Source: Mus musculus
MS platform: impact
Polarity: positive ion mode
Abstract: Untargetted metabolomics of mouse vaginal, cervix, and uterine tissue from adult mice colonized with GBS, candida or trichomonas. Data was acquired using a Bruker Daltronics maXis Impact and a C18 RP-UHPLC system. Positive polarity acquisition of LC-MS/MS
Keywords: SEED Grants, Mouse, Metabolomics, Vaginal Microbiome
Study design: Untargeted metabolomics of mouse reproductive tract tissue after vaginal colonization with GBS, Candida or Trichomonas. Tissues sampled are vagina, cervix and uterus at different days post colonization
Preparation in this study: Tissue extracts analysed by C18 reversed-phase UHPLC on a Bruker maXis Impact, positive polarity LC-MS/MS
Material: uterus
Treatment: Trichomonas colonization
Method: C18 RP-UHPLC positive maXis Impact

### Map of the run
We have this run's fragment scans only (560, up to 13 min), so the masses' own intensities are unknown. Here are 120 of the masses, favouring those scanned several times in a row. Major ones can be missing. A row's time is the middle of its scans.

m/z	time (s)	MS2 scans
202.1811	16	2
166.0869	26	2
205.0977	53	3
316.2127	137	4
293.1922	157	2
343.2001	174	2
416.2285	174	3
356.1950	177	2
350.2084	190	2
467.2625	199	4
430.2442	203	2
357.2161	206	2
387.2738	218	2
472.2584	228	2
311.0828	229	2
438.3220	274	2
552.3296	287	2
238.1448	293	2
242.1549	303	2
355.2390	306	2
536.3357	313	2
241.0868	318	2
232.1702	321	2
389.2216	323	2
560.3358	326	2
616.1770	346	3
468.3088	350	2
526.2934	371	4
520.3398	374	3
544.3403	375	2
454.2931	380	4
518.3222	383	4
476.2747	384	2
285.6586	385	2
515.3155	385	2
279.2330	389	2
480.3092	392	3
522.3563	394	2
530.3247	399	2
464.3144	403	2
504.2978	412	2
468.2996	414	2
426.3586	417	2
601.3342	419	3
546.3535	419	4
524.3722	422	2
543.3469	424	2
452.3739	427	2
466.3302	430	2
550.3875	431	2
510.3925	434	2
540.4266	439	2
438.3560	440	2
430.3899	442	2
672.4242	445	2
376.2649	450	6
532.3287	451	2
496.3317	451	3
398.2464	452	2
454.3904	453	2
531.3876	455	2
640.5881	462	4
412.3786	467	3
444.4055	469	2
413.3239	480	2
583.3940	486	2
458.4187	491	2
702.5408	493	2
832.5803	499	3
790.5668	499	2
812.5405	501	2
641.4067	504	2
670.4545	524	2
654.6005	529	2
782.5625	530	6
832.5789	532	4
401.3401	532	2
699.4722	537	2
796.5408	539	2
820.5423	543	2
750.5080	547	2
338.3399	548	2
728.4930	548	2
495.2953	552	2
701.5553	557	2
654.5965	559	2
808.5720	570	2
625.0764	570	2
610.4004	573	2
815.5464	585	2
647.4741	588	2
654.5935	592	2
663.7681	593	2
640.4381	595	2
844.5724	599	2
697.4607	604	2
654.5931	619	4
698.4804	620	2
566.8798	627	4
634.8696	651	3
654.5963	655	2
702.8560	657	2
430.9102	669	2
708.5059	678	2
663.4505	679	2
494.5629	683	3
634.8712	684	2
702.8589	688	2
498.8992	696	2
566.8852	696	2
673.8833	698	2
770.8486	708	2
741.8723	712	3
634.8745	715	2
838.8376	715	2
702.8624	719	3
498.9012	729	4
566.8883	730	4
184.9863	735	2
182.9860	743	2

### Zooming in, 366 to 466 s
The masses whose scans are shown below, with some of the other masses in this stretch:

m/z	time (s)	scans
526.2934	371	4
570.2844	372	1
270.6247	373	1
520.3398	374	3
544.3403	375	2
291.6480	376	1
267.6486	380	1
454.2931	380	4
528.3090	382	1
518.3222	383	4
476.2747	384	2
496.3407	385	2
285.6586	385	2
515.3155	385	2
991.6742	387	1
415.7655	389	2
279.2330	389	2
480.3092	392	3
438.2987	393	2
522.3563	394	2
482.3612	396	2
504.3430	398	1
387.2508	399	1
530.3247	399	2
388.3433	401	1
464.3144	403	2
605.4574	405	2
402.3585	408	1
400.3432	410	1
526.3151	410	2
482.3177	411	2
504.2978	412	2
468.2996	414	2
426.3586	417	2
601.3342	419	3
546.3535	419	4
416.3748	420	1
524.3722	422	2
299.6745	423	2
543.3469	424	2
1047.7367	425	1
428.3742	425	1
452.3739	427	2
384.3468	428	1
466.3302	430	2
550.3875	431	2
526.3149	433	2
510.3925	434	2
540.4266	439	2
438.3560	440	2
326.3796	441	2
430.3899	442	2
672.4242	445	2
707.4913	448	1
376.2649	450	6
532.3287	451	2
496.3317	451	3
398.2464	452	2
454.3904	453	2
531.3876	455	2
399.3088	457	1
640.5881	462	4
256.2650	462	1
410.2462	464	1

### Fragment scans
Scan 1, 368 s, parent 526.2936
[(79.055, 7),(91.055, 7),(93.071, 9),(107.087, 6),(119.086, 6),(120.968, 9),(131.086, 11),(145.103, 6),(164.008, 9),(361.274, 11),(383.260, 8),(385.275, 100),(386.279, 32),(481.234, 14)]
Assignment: Peaks explained: 361.274 C23H37O3+, 131.086 C10H11+, 93.071 C7H9+. lysophosphatidylethanolamine; LPE 22:6; C27H44NO7P; [M+H]+.

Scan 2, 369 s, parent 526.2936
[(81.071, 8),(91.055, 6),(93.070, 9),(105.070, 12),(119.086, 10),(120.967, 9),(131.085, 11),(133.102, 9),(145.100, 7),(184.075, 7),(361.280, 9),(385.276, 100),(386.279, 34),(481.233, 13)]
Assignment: Assigned ions: 131.085 C10H11+, 105.070 C8H9+. Ion formula C27H45NO7P+; adduct and structure open. Class: Glycerophospholipids.

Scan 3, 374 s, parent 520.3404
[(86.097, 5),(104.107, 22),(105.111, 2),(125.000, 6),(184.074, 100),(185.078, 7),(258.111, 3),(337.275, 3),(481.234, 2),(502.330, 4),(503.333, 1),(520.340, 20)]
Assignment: Fragment formulas: 184.074 C5H15NO4P+, 125.000 C2H6O4P+, 104.107 C5H14NO+, 86.097 C5H12N+. lysophosphatidylcholine; LPC 18:2; C26H50NO7P; [M+H]+.

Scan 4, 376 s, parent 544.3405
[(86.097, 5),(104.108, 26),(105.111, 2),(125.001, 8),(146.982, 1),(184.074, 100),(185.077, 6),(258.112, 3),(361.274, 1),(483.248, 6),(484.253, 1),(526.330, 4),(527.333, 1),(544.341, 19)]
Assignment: LPC 20:4, C28H50NO7P, [M+H]+; lysophosphatidylcholine by its class-specific fragments.

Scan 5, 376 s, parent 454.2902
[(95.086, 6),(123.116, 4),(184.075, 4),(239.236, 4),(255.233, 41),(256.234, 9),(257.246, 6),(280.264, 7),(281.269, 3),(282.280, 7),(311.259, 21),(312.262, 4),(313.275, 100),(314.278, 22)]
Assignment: Ion formula C21H45NO7P+; adduct and structure open. Class: Glycerophospholipids.

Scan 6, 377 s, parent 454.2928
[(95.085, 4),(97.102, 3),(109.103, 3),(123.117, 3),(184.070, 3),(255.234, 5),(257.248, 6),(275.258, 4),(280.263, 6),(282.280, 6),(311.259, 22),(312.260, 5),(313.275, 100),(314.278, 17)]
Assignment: LPE 16:0, C21H44NO7P, [M+H]+; lysophosphatidylethanolamine by its class-specific fragments.

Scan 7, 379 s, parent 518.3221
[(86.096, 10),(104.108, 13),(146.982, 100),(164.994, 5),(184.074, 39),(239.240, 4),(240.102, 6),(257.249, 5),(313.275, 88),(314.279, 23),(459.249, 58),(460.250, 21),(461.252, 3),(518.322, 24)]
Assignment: Assigned product ions: 459.249 C21H41NaO7P+, 313.275 C19H37O3+, 146.982 C2H5NaO4P+, 104.108 C5H14NO+, 86.096 C5H12N+. Tentative: LPC 16:0 (C24H50NO7P, [M+Na]+). Class: lysophosphatidylcholine.

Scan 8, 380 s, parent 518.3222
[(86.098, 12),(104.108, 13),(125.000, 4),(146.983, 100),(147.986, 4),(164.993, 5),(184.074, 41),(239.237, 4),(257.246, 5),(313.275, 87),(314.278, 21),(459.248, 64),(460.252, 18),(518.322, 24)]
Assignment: Losses: C3H9N (trimethylamine) to 459.248. Marker ions: 104.108 choline. C24H50NO7P, [M+Na]+: LPC 16:0 or an isomer (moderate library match). (lysophosphatidylcholine)

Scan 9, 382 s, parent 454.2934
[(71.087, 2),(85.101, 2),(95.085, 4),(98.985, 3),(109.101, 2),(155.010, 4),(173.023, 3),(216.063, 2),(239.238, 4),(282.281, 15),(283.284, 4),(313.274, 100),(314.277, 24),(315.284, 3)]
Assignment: Level 3: LPE 16:0 | C21H44NO7P | [M+H]+. The spectrum gives chain length, not branching or attachment site.

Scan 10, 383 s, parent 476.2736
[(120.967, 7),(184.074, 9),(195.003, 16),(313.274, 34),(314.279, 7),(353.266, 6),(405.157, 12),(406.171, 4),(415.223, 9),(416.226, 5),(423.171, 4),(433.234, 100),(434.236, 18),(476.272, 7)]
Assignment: Appears at about the same time as scan 6, and the two masses fit one molecule, C21H44NO7P, as [M+H]+ there and [M+Na]+ here. Fragment formulas: 433.234 C19H39NaO7P+, 415.223 C19H37NaO6P+, 313.274 C19H37O3+, 195.003 C3H9NaO6P+. Tentative: LPE 16:0 (C21H44NO7P, [M+Na]+). Compound class: lysophosphatidylethanolamine.

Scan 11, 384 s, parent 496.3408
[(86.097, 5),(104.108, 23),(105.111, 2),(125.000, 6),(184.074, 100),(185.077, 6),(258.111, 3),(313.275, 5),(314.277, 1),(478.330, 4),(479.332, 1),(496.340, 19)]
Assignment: Appears at about the same time as scan 7, and together they fit one molecule, C24H50NO7P, as [M+Na]+ there and [M+H]+ here. Lipid: LPC 16:0 (C24H50NO7P, [M+H]+).

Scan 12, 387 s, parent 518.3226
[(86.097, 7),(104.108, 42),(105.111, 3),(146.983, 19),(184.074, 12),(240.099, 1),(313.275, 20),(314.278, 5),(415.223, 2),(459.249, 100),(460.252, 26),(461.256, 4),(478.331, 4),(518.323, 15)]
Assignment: Elutes with scan 11, and together they fit one molecule, C24H50NO7P, as [M+H]+ there and [M+Na]+ here. Tentative: LPC 16:0 (C24H50NO7P, [M+Na]+). Compound class: lysophosphatidylcholine.

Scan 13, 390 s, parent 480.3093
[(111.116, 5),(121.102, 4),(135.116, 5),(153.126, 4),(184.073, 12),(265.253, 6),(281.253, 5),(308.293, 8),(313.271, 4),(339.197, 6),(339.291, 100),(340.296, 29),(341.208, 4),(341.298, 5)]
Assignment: Fragments: 339.291 C21H39O3+, 339.197 C15H32O6P+, 184.073 C5H15NO4P+. Ion formula C23H47NO7P+; adduct and structure open. Class: Glycerophospholipids.

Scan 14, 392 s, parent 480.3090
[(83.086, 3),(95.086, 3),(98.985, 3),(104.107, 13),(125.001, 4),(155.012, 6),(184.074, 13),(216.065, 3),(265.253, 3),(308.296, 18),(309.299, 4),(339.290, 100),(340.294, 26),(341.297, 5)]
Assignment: Ion formula C23H47NO7P+; adduct and structure open. Class: Glycerophospholipids.

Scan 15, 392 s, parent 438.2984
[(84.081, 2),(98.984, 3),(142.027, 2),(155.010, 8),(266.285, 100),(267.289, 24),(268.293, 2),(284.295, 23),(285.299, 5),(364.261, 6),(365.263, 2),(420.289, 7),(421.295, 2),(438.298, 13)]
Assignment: [M+H]+ of C21H44NO6P. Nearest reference: LPE O-16:1; the fit is partial. Belongs to ether lysophosphatidylethanolamine.

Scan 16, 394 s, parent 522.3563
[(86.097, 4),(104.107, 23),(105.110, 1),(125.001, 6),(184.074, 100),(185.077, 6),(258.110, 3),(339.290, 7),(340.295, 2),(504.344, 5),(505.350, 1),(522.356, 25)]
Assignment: Level 3: LPC 18:1 | C26H52NO7P | [M+H]+.

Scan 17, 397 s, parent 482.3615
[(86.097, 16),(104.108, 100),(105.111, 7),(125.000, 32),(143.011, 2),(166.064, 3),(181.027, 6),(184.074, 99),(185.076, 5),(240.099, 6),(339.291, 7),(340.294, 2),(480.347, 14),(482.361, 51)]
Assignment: Marker ions: 184.074 phosphocholine head group, 104.108 choline. Lipid LPC O-16:0 (C24H52NO6P, [M+H]+), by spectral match. (ether lysophosphatidylcholine)

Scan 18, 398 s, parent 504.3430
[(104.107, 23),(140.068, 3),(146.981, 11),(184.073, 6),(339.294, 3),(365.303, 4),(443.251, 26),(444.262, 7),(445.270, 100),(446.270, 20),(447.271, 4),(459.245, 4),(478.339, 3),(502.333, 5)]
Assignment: Comes out with scan 17, and the two masses fit one molecule, C24H52NO6P, as [M+H]+ there and [M+Na]+ here. A weak lead: LPC O-16:0, C24H52NO6P, [M+Na]+.

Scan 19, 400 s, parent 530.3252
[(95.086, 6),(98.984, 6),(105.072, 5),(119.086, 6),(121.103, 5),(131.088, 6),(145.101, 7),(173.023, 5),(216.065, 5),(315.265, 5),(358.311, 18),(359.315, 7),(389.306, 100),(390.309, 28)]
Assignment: Peaks explained: 389.306 C25H41O3+, 358.311 C24H40NO+, 145.101 C11H13+. lysophosphatidylethanolamine; LPE 22:4; C27H48NO7P; [M+H]+.

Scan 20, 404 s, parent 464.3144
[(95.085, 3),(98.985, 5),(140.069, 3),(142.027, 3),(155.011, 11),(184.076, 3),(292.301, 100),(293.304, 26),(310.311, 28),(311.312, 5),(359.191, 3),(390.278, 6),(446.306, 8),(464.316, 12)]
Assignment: Assigned product ions: 310.311 C20H40NO+, 292.301 C20H38N+. C23H47NO6P+; most likely C23H46NO6P as [M+H]+. No structure assigned. Class: Glycerophospholipids.
Structure candidates for C23H46NO6P [M+H]+, most likely first: CCCCCC=CCC=CCCCCCCCCNCCOP(=O)(O)OCC(O)CO (in silico): 14% | none of these: 86%

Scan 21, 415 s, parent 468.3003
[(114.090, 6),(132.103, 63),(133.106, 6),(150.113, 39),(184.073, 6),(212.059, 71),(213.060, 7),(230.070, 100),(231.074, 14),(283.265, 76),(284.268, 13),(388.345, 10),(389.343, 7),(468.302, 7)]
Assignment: Assigned product ions: 388.345 C22H46NO4+, 283.265 C18H35O2+, 230.070 C6H16NO6S+, 212.059 C6H14NO5S+, 150.113 C6H16NO3+, 132.103 C6H14NO2+. C22H46NO7S+; most likely C22H45NO7S as [M+H]+. No structure assigned.
Structure candidates for C22H45NO7S [M+H]+, most likely first: CCCCCCCCCCCCCCCC(=O)OCCN(CCO)CCOS(=O)(=O)O (in silico): 22% | none of these: 78%

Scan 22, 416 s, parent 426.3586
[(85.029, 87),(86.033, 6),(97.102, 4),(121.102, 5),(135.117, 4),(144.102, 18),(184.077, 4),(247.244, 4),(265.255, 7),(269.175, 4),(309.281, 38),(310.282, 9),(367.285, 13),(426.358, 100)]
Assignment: acylcarnitine; CAR 18:1; C25H47NO4; [M+H]+. The chain is known only by its carbons and double bonds.

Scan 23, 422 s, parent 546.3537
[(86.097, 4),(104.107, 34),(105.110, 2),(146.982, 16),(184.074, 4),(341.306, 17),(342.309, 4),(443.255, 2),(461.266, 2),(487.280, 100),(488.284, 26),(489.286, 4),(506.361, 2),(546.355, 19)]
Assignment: The precursor loses C3H9N (trimethylamine) to 487.280. Marker ions: 104.107 choline. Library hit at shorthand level: LPC 18:0 | C26H54NO7P | [M+Na]+. Compound class: lysophosphatidylcholine.

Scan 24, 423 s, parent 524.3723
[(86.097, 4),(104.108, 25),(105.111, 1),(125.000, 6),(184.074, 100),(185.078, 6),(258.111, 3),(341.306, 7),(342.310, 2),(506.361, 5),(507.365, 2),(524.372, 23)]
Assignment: Appears at about the same time as scan 23, and together they fit one molecule, C26H54NO7P, as [M+Na]+ there and [M+H]+ here. LPC 18:0, C26H54NO7P, [M+H]+; lysophosphatidylcholine by its class-specific fragments. Branching and the place of the chain on the backbone are not determined.

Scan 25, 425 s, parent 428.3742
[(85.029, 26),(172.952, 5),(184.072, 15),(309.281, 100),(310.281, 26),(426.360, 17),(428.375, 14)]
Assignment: Tentatively CCCCCCCCC=CCCCCCCCC(=O)OCC[N+](C)(CCO)CCO or a related isomer (C25H50NO4, [M]+).

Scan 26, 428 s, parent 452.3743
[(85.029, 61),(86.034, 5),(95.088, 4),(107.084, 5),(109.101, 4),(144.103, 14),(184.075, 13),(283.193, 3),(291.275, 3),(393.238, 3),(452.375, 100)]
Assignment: Ion formula C27H50NO4+; adduct and structure open. Class: Fatty Acyls.

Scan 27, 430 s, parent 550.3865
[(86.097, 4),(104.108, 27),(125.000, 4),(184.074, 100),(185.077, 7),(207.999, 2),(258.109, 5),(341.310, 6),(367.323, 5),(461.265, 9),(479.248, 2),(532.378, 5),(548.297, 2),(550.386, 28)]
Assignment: LPC 20:1, C28H56NO7P, [M+H]+; lysophosphatidylcholine by its class-specific fragments. The chain is known only by its carbons and double bonds.

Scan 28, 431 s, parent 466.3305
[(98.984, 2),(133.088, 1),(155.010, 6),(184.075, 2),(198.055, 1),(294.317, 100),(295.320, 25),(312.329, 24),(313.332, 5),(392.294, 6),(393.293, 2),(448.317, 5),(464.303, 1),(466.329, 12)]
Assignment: Assigned product ions: 392.294 C20H43NO4P+, 312.329 C20H42NO+, 294.317 C20H40N+. C23H49NO6P+; most likely C23H48NO6P as [M+H]+. No structure assigned. Class: Glycerophospholipids.
Structure candidates for C23H48NO6P [M+H]+, most likely first: CCCCCCCCC=CCCCCCCCCNCCOP(=O)(O)OCC(O)CO (in silico): 9% | none of these: 91%

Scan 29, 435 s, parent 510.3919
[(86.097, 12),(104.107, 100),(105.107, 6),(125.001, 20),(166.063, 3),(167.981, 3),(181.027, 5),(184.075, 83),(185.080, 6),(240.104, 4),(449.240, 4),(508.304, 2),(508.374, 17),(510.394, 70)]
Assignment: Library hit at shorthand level: LPC O-18:0 | C26H56NO6P | [M+H]+. Belongs to ether lysophosphatidylcholine.

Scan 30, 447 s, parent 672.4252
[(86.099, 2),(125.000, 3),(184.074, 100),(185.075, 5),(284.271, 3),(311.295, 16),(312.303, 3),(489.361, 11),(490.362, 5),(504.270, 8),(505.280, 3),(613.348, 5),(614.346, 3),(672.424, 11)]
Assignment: Ion formula probably C33H64NNaO9P+.

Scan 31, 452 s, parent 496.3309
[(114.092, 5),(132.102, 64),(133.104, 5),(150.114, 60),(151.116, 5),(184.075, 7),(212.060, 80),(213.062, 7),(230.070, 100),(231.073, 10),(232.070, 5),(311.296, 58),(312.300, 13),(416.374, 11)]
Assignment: C24H50NO7S+; most likely C24H49NO7S as [M+H]+. No structure assigned.
Structure candidates for C24H49NO7S [M+H]+, most likely first: CCCCCCCCCCCCCCCCCC(=O)OCCN(CCO)CCOS(=O)(=O)O (in silico): 21% | none of these: 79%

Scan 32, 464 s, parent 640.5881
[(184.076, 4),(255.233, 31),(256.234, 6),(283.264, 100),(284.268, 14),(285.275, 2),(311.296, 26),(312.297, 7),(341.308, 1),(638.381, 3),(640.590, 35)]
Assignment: Ion formula probably C39H78NO5+.

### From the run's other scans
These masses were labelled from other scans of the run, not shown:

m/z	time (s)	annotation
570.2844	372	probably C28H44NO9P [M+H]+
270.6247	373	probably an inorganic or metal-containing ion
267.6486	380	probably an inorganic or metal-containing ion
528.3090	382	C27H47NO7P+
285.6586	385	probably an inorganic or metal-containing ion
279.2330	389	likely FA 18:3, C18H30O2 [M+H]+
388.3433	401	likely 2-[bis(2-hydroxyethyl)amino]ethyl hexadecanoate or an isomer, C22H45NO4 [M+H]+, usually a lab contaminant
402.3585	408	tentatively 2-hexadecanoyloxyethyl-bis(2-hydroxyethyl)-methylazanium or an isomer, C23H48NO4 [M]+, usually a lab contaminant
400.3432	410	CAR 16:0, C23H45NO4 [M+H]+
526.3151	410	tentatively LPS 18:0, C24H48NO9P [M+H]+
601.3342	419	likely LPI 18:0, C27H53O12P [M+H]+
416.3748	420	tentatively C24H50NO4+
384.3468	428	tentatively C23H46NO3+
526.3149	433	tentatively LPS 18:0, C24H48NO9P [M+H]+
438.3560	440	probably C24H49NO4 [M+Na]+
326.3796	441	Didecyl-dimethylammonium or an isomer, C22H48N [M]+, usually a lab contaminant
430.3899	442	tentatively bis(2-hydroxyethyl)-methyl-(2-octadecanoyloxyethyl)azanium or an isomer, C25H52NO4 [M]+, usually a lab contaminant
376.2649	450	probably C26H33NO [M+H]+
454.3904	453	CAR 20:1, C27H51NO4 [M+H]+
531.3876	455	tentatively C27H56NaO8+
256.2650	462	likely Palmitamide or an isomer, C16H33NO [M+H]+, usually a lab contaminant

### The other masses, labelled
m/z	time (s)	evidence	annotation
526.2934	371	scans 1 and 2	LPE 22:6, C27H44NO7P [M+H]+
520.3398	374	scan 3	LPC 18:2, C26H50NO7P [M+H]+
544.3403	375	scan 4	LPC 20:4, C28H50NO7P [M+H]+
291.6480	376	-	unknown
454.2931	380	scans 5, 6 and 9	LPE 16:0, C21H44NO7P [M+H]+
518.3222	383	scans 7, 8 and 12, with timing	probably [M+Na]+ of the molecule that gives 496.3407 (LPC 16:0)
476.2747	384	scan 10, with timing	probably [M+Na]+ of the molecule that gives 454.2931 (LPE 16:0)
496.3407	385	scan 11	LPC 16:0, C24H50NO7P [M+H]+
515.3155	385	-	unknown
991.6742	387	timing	probably [2M+H]+ of the molecule that gives 496.3407 (LPC 16:0)
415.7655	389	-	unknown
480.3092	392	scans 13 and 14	C23H47NO7P+
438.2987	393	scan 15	tentatively LPE O-16:1 or an isomer, C21H44NO6P [M+H]+
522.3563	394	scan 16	LPC 18:1, C26H52NO7P [M+H]+
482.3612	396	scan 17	putatively LPC O-16:0, C24H52NO6P [M+H]+
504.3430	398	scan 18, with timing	probably [M+Na]+ of the molecule that gives 482.3612 (putatively LPC O-16:0)
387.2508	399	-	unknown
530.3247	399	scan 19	LPE 22:4, C27H48NO7P [M+H]+
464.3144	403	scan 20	probably C23H46NO6P [M+H]+
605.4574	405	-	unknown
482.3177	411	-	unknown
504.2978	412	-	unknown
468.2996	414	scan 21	probably C22H45NO7S [M+H]+
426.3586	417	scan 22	CAR 18:1, C25H47NO4 [M+H]+
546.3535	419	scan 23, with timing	probably [M+Na]+ of the molecule that gives 524.3722 (LPC 18:0)
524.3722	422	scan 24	LPC 18:0, C26H54NO7P [M+H]+
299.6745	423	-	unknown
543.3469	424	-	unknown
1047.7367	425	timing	probably [2M+H]+ of the molecule that gives 524.3722 (LPC 18:0)
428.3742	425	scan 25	tentatively CCCCCCCCC=CCCCCCCCC(=O)OCC[N+](C)(CCO)CCO or an isomer, C25H50NO4 [M]+, usually a lab contaminant
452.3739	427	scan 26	C27H50NO4+
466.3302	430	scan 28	probably C23H48NO6P [M+H]+
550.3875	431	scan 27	LPC 20:1, C28H56NO7P [M+H]+
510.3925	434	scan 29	putatively LPC O-18:0, C26H56NO6P [M+H]+
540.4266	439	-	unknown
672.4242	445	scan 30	tentatively C33H64NNaO9P+
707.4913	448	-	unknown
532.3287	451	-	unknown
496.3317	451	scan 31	probably C24H49NO7S [M+H]+
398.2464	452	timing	probably [M+Na]+ of the molecule that gives 376.2649 (C26H33NO)
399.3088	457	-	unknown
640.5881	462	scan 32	tentatively C39H78NO5+
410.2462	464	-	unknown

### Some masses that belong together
- At 380 s, 2 masses probably come from one molecule, LPE 16:0 (C21H44NO7P): 454.2931 [M+H]+ and 476.2747 [M+Na]+.
- At 385 s, 3 masses probably come from one molecule, LPC 16:0 (C24H50NO7P): 496.3407 [M+H]+, 518.3222 [M+Na]+ and 991.6742 [2M+H]+.
- At 396 s, 2 masses probably come from one molecule, putatively LPC O-16:0 (C24H52NO6P): 482.3612 [M+H]+ and 504.3430 [M+Na]+.
- At 422 s, 3 masses probably come from one molecule, LPC 18:0 (C26H54NO7P): 524.3722 [M+H]+, 546.3535 [M+Na]+ and 1047.7367 [2M+H]+.
- At 450 s, 2 masses probably come from one molecule, C26H33NO: 376.2649 [M+H]+ and 398.2464 [M+Na]+.